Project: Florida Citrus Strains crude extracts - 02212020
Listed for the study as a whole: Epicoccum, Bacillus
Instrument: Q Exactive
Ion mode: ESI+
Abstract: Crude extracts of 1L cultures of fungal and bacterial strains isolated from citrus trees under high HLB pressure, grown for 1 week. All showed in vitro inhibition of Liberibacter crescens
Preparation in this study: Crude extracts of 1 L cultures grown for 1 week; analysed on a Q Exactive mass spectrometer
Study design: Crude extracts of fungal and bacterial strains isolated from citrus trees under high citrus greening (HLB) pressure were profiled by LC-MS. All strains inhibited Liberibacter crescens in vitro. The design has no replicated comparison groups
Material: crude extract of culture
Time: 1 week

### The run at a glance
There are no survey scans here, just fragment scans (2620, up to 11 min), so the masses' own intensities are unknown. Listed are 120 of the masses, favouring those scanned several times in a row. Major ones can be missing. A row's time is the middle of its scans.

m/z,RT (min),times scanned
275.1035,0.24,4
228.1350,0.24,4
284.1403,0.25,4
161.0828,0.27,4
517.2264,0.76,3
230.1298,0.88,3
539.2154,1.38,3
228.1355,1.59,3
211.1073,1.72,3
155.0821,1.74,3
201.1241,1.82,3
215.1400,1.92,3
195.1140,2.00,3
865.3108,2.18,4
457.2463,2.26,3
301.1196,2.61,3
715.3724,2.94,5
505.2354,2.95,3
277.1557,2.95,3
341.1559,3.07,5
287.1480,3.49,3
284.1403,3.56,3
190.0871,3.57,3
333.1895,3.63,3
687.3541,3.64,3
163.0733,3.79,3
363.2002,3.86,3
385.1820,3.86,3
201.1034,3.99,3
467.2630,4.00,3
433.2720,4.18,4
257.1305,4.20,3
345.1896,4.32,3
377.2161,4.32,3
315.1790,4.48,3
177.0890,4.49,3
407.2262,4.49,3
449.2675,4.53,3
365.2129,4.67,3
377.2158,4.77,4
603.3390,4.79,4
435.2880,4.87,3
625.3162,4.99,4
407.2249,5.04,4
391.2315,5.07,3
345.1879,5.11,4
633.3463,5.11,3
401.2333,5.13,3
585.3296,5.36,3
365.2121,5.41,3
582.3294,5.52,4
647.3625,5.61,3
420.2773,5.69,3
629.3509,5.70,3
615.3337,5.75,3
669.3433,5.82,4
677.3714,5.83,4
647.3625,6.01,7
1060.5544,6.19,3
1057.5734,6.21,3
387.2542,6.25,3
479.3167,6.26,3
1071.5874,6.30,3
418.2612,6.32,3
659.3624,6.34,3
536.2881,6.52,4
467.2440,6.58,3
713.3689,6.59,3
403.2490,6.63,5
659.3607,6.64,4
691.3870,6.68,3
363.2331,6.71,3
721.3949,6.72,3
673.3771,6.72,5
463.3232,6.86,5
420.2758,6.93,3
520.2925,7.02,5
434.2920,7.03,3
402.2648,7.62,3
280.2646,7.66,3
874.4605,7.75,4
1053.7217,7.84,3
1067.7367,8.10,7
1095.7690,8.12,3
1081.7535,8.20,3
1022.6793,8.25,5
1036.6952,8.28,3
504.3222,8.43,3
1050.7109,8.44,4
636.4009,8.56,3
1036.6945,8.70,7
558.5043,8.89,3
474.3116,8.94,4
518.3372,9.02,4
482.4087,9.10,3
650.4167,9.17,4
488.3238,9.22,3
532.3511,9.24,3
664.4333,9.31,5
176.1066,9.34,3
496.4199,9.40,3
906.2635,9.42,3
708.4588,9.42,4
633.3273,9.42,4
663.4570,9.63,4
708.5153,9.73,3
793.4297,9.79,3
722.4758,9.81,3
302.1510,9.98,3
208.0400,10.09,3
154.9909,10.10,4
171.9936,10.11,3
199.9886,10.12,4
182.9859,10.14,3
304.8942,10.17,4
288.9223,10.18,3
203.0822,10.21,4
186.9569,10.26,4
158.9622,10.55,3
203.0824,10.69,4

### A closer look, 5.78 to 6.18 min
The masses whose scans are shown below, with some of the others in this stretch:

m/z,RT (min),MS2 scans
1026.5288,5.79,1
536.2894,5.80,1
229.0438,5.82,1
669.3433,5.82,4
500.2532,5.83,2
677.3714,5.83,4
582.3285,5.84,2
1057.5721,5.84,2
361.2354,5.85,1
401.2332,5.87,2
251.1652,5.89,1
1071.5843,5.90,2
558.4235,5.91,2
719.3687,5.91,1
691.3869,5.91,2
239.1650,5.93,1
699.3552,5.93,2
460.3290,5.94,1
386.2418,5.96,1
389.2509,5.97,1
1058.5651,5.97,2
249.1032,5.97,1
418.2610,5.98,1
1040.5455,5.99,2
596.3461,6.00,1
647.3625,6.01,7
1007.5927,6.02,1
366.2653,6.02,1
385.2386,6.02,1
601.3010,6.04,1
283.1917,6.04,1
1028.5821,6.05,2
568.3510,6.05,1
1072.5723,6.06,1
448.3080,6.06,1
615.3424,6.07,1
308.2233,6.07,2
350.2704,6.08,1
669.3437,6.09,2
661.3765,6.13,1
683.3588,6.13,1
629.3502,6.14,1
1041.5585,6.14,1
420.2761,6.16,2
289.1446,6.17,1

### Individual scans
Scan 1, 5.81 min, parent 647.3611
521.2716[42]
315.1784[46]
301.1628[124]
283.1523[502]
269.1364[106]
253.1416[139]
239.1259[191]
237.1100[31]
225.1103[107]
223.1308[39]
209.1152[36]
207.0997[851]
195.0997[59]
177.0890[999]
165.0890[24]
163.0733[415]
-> Best ion formula, uncertain: C24H47N12O9+. Estimated probability 0.54.
Fragment ions:
  521.2716: C19H37N8O9+
  225.1103: C8H13N6O2+
  207.0997: C8H11N6O+
  195.0997: C7H11N6O+
  177.0890: C7H9N6+
  163.0733: C6H7N6+
Candidates for C24H46N12O9 [M+H]+, with the chance of each:
  COCN(COC)c1nc(NCOCNc2nc(N(COC)COC)nc(N(COC)COC)n2)nc(N(COC)COC)n1 0.33
  something else 0.67

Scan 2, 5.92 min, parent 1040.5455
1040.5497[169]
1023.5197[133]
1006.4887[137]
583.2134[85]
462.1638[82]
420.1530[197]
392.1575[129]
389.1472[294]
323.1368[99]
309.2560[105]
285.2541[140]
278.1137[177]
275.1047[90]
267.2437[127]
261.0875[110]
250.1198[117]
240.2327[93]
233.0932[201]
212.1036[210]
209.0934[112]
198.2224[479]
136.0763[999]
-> Best ion formula, uncertain: C49H74N11O14+. Estimated probability 0.84.
Fragment ions:
  1040.5497: C49H74N11O14+ (precursor)
  1023.5197: C49H71N10O14+ (NH3 lost)
  583.2134: C22H31N8O11+
  309.2560: C18H33N2O2+
  285.2541: C16H33N2O2+
  267.2437: C16H31N2O+
  261.0875: C13H13N2O4+
  250.1198: C12H16N3O3+
  240.2327: C15H30NO+
  233.0932: C12H13N2O3+
  212.1036: C9H14N3O3+
  209.0934: C10H13N2O3+
  198.2224: C13H28N+
  136.0763: C8H10NO+

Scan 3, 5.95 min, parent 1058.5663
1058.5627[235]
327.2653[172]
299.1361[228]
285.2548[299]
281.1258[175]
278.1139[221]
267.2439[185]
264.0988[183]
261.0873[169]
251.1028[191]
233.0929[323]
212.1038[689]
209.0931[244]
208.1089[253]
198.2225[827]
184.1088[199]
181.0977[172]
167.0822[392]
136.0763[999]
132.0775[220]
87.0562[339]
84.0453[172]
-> Fragments with one fitting formula: 167.0822 C8H11N2O2+, 136.0763 C8H10NO+, 87.0562 C3H7N2O+, 84.0453 C4H6NO+. Often a marker: 136.0763 (tyrosine immonium), 84.0453 (glutamate or glutamine fragment); isomers are possible. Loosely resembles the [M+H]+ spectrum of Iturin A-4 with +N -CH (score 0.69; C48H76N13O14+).

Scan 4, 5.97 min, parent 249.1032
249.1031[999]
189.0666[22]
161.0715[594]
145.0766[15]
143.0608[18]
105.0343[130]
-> C16H13N2O+; most likely C16H12N2O as [M+H]+. No structure assigned. Estimated probability 0.99.
Fragment ions:
  249.1031: C16H13N2O+ (precursor)
  161.0715: C9H9N2O+ (C7H4 lost)
  105.0343: C7H5O+
Candidates for C16H12N2O [M+H]+, with the chance of each:
  (4-methylquinazolin-2-yl)-phenylmethanone, Cc1nc(C(=O)c2ccccc2)nc2ccccc12 0.33
  (4-aminoquinolin-2-yl)-phenylmethanone, Nc1cc(C(=O)c2ccccc2)nc2ccccc12 0.09
  something else 0.58

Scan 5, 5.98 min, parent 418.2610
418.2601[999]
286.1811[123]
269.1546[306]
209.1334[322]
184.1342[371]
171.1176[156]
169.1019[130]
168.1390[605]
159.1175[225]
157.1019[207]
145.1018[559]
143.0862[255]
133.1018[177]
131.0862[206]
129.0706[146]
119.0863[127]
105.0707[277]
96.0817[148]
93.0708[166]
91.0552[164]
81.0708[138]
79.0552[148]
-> Ion formula C24H36NO5+; adduct and structure open. This ion alone may not settle the call. Estimated probability 0.96.
Fragment ions:
  418.2601: C24H36NO5+ (precursor)
  286.1811: C18H24NO2+
  269.1546: C18H21O2+
  209.1334: C16H17+
  184.1342: C10H18NO2+
  171.1176: C13H15+
  169.1019: C13H13+
  168.1390: C10H18NO+
  159.1175: C12H15+
  157.1019: C12H13+
  145.1018: C11H13+
  143.0862: C11H11+
  133.1018: C10H13+
  131.0862: C10H11+
  129.0706: C10H9+
  119.0863: C9H11+
  105.0707: C8H9+
  96.0817: C6H10N+
  93.0708: C7H9+
  91.0552: C7H7+
  81.0708: C6H9+
  79.0552: C6H7+

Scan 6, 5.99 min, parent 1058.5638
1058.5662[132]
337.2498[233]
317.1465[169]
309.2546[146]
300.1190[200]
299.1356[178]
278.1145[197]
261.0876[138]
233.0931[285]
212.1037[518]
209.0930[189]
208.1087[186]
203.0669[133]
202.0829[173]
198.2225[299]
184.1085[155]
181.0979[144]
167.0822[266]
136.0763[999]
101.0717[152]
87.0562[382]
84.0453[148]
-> Fragments with one fitting formula: 167.0822 C8H11N2O2+, 136.0763 C8H10NO+, 101.0717 C4H9N2O+, 87.0562 C3H7N2O+, 84.0453 C4H6NO+. Often a marker: 136.0763 (tyrosine immonium); isomers are possible. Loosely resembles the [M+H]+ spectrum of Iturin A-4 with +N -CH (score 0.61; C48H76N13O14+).

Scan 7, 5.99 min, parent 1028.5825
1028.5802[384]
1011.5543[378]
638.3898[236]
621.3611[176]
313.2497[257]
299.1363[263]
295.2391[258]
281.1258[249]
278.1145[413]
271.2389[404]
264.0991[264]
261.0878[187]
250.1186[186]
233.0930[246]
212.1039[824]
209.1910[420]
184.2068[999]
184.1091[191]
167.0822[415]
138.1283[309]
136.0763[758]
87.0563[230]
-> Mass differences fit NH3 to 1011.5543. Fragments with one fitting formula: 167.0822 C8H11N2O2+, 138.1283 C9H16N+, 136.0763 C8H10NO+, 87.0563 C3H7N2O+. Often a marker: 136.0763 (tyrosine immonium); isomers are possible.

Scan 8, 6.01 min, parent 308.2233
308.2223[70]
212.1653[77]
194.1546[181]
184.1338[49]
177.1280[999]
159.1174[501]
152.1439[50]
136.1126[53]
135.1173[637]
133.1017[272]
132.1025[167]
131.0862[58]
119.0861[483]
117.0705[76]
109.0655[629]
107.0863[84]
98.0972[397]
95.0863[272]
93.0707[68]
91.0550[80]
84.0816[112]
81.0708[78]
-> C18H30NO3+; most likely C18H29NO3 as [M+H]+. No structure assigned. Estimated probability 0.90.
Fragment ions:
  308.2223: C18H30NO3+ (precursor)
  212.1653: C12H22NO2+ (C6H8O lost)
  194.1546: C12H20NO+
  184.1338: C10H18NO2+
  177.1280: C12H17O+
  159.1174: C12H15+
  152.1439: C10H18N+
  136.1126: C9H14N+
  135.1173: C10H15+
  133.1017: C10H13+
  132.1025: C6H14NO2+
  131.0862: C10H11+
  119.0861: C9H11+
  117.0705: C9H9+
  109.0655: C7H9O+
  107.0863: C8H11+
  98.0972: C6H12N+
  95.0863: C7H11+
  93.0707: C7H9+
  91.0550: C7H7+
  84.0816: C5H10N+
  81.0708: C6H9+

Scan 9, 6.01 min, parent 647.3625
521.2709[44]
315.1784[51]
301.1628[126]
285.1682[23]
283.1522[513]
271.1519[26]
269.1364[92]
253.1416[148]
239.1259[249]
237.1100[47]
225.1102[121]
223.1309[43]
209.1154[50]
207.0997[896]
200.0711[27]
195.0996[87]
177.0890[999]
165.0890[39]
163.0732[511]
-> Best ion formula, uncertain: C24H47N12O9+. Estimated probability 0.54.
Fragment ions:
  521.2709: C19H37N8O9+
  225.1102: C8H13N6O2+
  209.1154: C8H13N6O+
  207.0997: C8H11N6O+
  195.0996: C7H11N6O+
  177.0890: C7H9N6+
  163.0732: C6H7N6+
Candidates for C24H46N12O9 [M+H]+, with the chance of each:
  COCN(COC)c1nc(NCOCNc2nc(N(COC)COC)nc(N(COC)COC)n2)nc(N(COC)COC)n1 0.33
  something else 0.67

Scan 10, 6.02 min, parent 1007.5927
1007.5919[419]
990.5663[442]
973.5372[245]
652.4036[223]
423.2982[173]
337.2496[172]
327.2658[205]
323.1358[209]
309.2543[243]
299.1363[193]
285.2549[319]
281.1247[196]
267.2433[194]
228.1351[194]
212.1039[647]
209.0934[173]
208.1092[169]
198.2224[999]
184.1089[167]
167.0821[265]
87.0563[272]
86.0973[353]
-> Mass differences fit NH3 to 990.5663. Fragments with one fitting formula: 167.0821 C8H11N2O2+, 87.0563 C3H7N2O+, 86.0973 C5H12N+.

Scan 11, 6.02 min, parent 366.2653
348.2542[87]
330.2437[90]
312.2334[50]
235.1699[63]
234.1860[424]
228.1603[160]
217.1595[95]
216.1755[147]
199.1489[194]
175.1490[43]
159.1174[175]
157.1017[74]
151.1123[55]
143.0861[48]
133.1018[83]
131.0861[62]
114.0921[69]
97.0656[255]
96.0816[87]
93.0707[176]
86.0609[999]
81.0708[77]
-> C21H36NO4+; most likely C21H35NO4 as [M+H]+. No structure assigned. Estimated probability 0.80.
Fragment ions:
  348.2542: C21H34NO3+ (H2O lost)
  330.2437: C21H32NO2+ (2 H2O lost)
  312.2334: C21H30NO+ (3 H2O lost)
  235.1699: C15H23O2+
  234.1860: C15H24NO+
  228.1603: C12H22NO3+
  217.1595: C15H21O+
  216.1755: C15H22N+
  199.1489: C15H19+
  175.1490: C13H19+
  159.1174: C12H15+
  157.1017: C12H13+
  151.1123: C10H15O+
  143.0861: C11H11+
  133.1018: C10H13+
  131.0861: C10H11+
  114.0921: C6H12NO+
  97.0656: C6H9O+
  96.0816: C6H10N+
  93.0707: C7H9+
  86.0609: C4H8NO+
  81.0708: C6H9+

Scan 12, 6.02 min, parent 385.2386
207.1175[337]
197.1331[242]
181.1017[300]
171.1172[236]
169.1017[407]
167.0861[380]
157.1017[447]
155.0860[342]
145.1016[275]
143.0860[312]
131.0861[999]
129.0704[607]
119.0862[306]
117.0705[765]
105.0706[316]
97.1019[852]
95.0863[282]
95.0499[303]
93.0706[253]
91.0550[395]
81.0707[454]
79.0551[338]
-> Ion formula C24H33O4+; adduct and structure open. Estimated probability 1.00.
Fragment ions:
  207.1175: C16H15+
  197.1331: C15H17+
  181.1017: C14H13+
  171.1172: C13H15+
  169.1017: C13H13+
  167.0861: C13H11+
  157.1017: C12H13+
  155.0860: C12H11+
  145.1016: C11H13+
  143.0860: C11H11+
  131.0861: C10H11+
  129.0704: C10H9+
  119.0862: C9H11+
  117.0705: C9H9+
  105.0706: C8H9+
  97.1019: C7H13+
  95.0863: C7H11+
  95.0499: C6H7O+
  93.0706: C7H9+
  91.0550: C7H7+
  81.0707: C6H9+
  79.0551: C6H7+

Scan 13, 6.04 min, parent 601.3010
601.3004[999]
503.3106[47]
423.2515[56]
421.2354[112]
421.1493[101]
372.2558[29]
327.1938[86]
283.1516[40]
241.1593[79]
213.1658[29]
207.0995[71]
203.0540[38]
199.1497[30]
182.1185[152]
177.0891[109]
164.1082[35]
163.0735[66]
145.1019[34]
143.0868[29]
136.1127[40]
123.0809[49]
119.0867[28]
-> Fragments with one fitting formula: 164.1082 C10H14NO+, 145.1019 C11H13+, 143.0868 C11H11+, 136.1127 C9H14N+, 123.0809 C8H11O+, 119.0867 C9H11+.

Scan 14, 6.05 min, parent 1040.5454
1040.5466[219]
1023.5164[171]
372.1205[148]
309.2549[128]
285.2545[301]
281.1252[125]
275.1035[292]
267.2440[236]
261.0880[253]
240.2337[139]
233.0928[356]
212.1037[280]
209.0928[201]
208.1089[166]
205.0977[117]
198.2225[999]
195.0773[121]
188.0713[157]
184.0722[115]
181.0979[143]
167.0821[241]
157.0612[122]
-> Best ion formula, uncertain: C49H74N11O14+. Estimated probability 0.60.
Fragment ions:
  1040.5466: C49H74N11O14+ (precursor)
  1023.5164: C49H71N10O14+ (NH3 lost)
  372.1205: C18H18N3O6+
  309.2549: C18H33N2O2+
  285.2545: C16H33N2O2+
  275.1035: C14H15N2O4+
  267.2440: C16H31N2O+
  261.0880: C13H13N2O4+
  240.2337: C15H30NO+
  233.0928: C12H13N2O3+
  212.1037: C9H14N3O3+
  209.0928: C10H13N2O3+
  208.1089: C10H14N3O2+
  205.0977: C11H13N2O2+
  198.2225: C13H28N+
  195.0773: C9H11N2O3+
  188.0713: C11H10NO2+
  181.0979: C9H13N2O2+
  167.0821: C8H11N2O2+
  157.0612: C6H9N2O3+

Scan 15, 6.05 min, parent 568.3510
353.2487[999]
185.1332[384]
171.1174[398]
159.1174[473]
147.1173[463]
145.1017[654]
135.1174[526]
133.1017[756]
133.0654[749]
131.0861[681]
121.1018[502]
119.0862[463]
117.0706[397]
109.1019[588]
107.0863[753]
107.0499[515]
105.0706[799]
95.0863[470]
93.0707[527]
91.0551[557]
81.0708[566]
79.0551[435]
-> C30H50NO9+; most likely C30H46O9 as [M+NH4]+. No structure assigned. Estimated probability 0.77.
Fragment ions:
  185.1332: C14H17+
  171.1174: C13H15+
  159.1174: C12H15+
  147.1173: C11H15+
  145.1017: C11H13+
  135.1174: C10H15+
  133.1017: C10H13+
  133.0654: C9H9O+
  131.0861: C10H11+
  121.1018: C9H13+
  119.0862: C9H11+
  117.0706: C9H9+
  109.1019: C8H13+
  107.0863: C8H11+
  107.0499: C7H7O+
  105.0706: C8H9+
  95.0863: C7H11+
  93.0707: C7H9+
  91.0551: C7H7+
  81.0708: C6H9+
  79.0551: C6H7+

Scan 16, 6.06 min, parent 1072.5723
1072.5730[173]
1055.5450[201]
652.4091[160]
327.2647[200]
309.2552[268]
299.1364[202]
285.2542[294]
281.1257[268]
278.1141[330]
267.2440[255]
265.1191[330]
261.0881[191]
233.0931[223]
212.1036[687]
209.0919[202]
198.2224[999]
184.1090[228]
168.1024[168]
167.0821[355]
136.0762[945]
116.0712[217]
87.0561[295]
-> C50H78N11O15+; most likely C50H77N11O15 as [M+H]+. No structure assigned. Estimated probability 0.75.
Fragment ions:
  1072.5730: C50H78N11O15+ (precursor)
  1055.5450: C50H75N10O15+ (NH3 lost)
  309.2552: C18H33N2O2+
  299.1364: C12H19N4O5+
  285.2542: C16H33N2O2+
  281.1257: C12H17N4O4+
  278.1141: C13H16N3O4+
  267.2440: C16H31N2O+
  265.1191: C13H17N2O4+
  261.0881: C13H13N2O4+
  233.0931: C12H13N2O3+
  212.1036: C9H14N3O3+
  209.0919: C8H11N5O2+•
  198.2224: C13H28N+
  184.1090: C8H14N3O2+
  168.1024: C9H14NO2+
  167.0821: C8H11N2O2+
  136.0762: C8H10NO+
  116.0712: C5H10NO2+
  87.0561: C3H7N2O+
Candidates for C50H77N11O15 [M+H]+, with the chance of each:
  Iturin C3, CC(C)CCCCCCCCCCC1CC(=O)NC(CC(=O)O)C(=O)NC(Cc2ccc(O)cc2)C(=O)NC(CC(N)=O)C(=O)NC(CCC(N)=O)C(=O)N2CCCC2C(=O)NC(CC(N)=O)C(=O)NC(CO)C(=O)N1 0.14
  Bacillomycin F3, CC(C)CCCCCCCCCCC1N=C(O)C(C(C)O)N=C(O)C(CC(N)=O)N=C(O)C2CCCN2C(=O)C(CCC(=O)O)N=C(O)C(CC(N)=O)N=C(O)C(Cc2ccc(O)cc2)N=C(O)C(CC(N)=O)N=C1O 0.11
  Bacillomycin F4, CCCCCCCCCCCCCC1N=C(O)C(C(C)O)N=C(O)C(CC(N)=O)N=C(O)C2CCCN2C(=O)C(CCC(=O)O)N=C(O)C(CC(N)=O)N=C(O)C(Cc2ccc(O)cc2)N=C(O)C(CC(N)=O)N=C1O 0.09
  something else 0.66

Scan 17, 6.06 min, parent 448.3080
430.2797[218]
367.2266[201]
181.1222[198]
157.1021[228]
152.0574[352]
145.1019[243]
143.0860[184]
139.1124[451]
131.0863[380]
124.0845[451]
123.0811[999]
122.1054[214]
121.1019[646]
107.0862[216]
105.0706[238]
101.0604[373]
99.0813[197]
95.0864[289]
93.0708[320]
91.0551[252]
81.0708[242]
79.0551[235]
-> Best ion formula, uncertain: C26H42NO5+. Estimated probability 0.86.
Fragment ions:
  157.1021: C12H13+
  145.1019: C11H13+
  143.0860: C11H11+
  139.1124: C9H15O+
  131.0863: C10H11+
  123.0811: C8H11O+
  121.1019: C9H13+
  107.0862: C8H11+
  105.0706: C8H9+
  101.0604: C5H9O2+
  99.0813: C6H11O+
  95.0864: C7H11+
  93.0708: C7H9+
  91.0551: C7H7+
  81.0708: C6H9+
  79.0551: C6H7+

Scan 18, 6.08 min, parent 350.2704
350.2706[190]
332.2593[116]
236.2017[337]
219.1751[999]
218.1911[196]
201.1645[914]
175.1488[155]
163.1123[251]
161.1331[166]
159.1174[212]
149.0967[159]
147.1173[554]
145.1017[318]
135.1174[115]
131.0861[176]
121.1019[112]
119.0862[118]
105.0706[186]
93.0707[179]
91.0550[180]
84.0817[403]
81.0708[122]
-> C21H36NO3+; most likely C21H35NO3 as [M+H]+. No structure assigned. Estimated probability 0.72.
Fragment ions:
  350.2706: C21H36NO3+ (precursor)
  332.2593: C21H34NO2+ (H2O lost)
  236.2017: C15H26NO+
  219.1751: C15H23O+
  218.1911: C15H24N+
  201.1645: C15H21+
  175.1488: C13H19+
  163.1123: C11H15O+
  161.1331: C12H17+
  159.1174: C12H15+
  149.0967: C10H13O+
  147.1173: C11H15+
  145.1017: C11H13+
  135.1174: C10H15+
  131.0861: C10H11+
  121.1019: C9H13+
  119.0862: C9H11+
  105.0706: C8H9+
  93.0707: C7H9+
  91.0550: C7H7+
  84.0817: C5H10N+
  81.0708: C6H9+

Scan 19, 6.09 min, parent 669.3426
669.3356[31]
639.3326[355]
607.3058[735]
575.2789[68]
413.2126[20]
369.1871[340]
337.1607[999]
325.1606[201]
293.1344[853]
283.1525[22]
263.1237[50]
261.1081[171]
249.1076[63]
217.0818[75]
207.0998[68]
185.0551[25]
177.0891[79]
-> Best ion formula, uncertain: C24H46N12NaO9+. Estimated probability 0.68.
Fragment ions:
  669.3356: C24H46N12NaO9+ (precursor)
  639.3326: C23H44N12NaO8+ (CH2O lost)
  607.3058: C22H40N12NaO7+ (C2H6O2 lost)
  261.1081: C9H14N6NaO2+
  217.0818: C7H10N6NaO+
Candidates for C24H46N12O9 [M+Na]+, with the chance of each:
  COCN(COC)c1nc(NCOCNc2nc(N(COC)COC)nc(N(COC)COC)n2)nc(N(COC)COC)n1 0.18
  something else 0.82

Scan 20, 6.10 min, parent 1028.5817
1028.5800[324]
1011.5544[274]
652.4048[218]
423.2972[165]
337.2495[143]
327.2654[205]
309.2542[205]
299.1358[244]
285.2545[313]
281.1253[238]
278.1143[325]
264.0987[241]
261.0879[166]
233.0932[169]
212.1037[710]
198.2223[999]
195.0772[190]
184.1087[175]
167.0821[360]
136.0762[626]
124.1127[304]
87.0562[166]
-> Mass differences fit NH3 to 1011.5544. Fragments with one fitting formula: 167.0821 C8H11N2O2+, 136.0762 C8H10NO+, 124.1127 C8H14N+, 87.0562 C3H7N2O+. Often a marker: 136.0762 (tyrosine immonium); isomers are possible.

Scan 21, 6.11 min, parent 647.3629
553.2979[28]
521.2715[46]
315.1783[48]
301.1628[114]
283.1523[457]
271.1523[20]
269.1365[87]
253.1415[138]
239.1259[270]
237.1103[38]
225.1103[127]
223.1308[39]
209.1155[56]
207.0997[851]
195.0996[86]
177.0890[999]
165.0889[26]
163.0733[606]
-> Best ion formula, uncertain: C24H47N12O9+. Estimated probability 0.54.
Fragment ions:
  521.2715: C19H37N8O9+
  225.1103: C8H13N6O2+
  209.1155: C8H13N6O+
  207.0997: C8H11N6O+
  195.0996: C7H11N6O+
  177.0890: C7H9N6+
  163.0733: C6H7N6+
Candidates for C24H46N12O9 [M+H]+, with the chance of each:
  COCN(COC)c1nc(NCOCNc2nc(N(COC)COC)nc(N(COC)COC)n2)nc(N(COC)COC)n1 0.33
  something else 0.67

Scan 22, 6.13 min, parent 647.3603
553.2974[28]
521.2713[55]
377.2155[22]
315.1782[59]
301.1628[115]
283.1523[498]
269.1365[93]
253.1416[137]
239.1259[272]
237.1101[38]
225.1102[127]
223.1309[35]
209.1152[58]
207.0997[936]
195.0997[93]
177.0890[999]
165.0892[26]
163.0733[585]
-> Best ion formula, uncertain: C24H47N12O9+. Estimated probability 0.54.
Fragment ions:
  521.2713: C19H37N8O9+
  225.1102: C8H13N6O2+
  209.1152: C8H13N6O+
  207.0997: C8H11N6O+
  195.0997: C7H11N6O+
  177.0890: C7H9N6+
  163.0733: C6H7N6+
Candidates for C24H46N12O9 [M+H]+, with the chance of each:
  COCN(COC)c1nc(NCOCNc2nc(N(COC)COC)nc(N(COC)COC)n2)nc(N(COC)COC)n1 0.33
  something else 0.67

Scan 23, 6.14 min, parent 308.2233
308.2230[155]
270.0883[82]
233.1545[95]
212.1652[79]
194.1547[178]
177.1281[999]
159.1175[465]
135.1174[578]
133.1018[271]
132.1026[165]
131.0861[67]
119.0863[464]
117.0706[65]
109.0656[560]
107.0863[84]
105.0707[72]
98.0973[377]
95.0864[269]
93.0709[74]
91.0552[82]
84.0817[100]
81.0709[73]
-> Ion formula C18H30NO3+; adduct and structure open. Estimated probability 1.00.
Fragment ions:
  308.2230: C18H30NO3+ (precursor)
  233.1545: C15H21O2+ (C3H9NO lost)
  212.1652: C12H22NO2+ (C6H8O lost)
  194.1547: C12H20NO+
  177.1281: C12H17O+
  159.1175: C12H15+
  135.1174: C10H15+
  133.1018: C10H13+
  132.1026: C6H14NO2+
  131.0861: C10H11+
  119.0863: C9H11+
  117.0706: C9H9+
  109.0656: C7H9O+
  107.0863: C8H11+
  105.0707: C8H9+
  98.0973: C6H12N+
  95.0864: C7H11+
  93.0709: C7H9+
  91.0552: C7H7+
  84.0817: C5H10N+
  81.0709: C6H9+

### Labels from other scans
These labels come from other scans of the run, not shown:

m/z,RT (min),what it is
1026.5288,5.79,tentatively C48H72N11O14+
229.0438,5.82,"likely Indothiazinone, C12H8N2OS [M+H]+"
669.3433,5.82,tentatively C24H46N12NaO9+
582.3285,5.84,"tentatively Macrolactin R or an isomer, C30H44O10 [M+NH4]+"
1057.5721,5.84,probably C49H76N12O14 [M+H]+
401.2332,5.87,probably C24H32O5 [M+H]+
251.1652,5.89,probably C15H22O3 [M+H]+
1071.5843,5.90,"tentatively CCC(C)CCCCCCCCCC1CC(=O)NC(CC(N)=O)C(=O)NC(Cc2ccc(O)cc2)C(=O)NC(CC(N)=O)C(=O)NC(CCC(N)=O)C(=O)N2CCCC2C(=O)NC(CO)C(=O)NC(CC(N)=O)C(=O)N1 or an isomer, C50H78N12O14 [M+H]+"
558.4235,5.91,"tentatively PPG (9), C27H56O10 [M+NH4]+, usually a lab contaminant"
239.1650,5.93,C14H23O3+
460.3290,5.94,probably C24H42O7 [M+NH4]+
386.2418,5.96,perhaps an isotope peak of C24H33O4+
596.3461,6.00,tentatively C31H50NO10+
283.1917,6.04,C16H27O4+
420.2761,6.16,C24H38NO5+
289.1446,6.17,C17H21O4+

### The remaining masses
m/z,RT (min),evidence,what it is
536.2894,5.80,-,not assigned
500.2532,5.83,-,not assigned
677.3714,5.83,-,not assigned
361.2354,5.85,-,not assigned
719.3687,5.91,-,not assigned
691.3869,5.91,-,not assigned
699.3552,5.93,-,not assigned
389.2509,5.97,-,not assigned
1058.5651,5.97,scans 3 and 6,not assigned
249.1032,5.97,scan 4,probably C16H12N2O [M+H]+
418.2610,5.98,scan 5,probably C24H36NO5+
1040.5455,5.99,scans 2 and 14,tentatively C49H74N11O14+
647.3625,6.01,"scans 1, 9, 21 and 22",tentatively C24H47N12O9+
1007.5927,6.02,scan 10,not assigned
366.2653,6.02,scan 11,probably C21H35NO4 [M+H]+
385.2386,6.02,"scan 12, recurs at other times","C24H33O4+ (perhaps background, or a peak's tail)"
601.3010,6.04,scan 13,not assigned
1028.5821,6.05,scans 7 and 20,not assigned
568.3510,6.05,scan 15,probably C30H46O9 [M+NH4]+
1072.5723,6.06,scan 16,probably C50H77N11O15 [M+H]+
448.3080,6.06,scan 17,tentatively C26H42NO5+
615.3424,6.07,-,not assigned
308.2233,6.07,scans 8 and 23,probably C18H29NO3 [M+H]+
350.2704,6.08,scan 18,probably C21H35NO3 [M+H]+
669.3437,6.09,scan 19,tentatively C24H46N12NaO9+
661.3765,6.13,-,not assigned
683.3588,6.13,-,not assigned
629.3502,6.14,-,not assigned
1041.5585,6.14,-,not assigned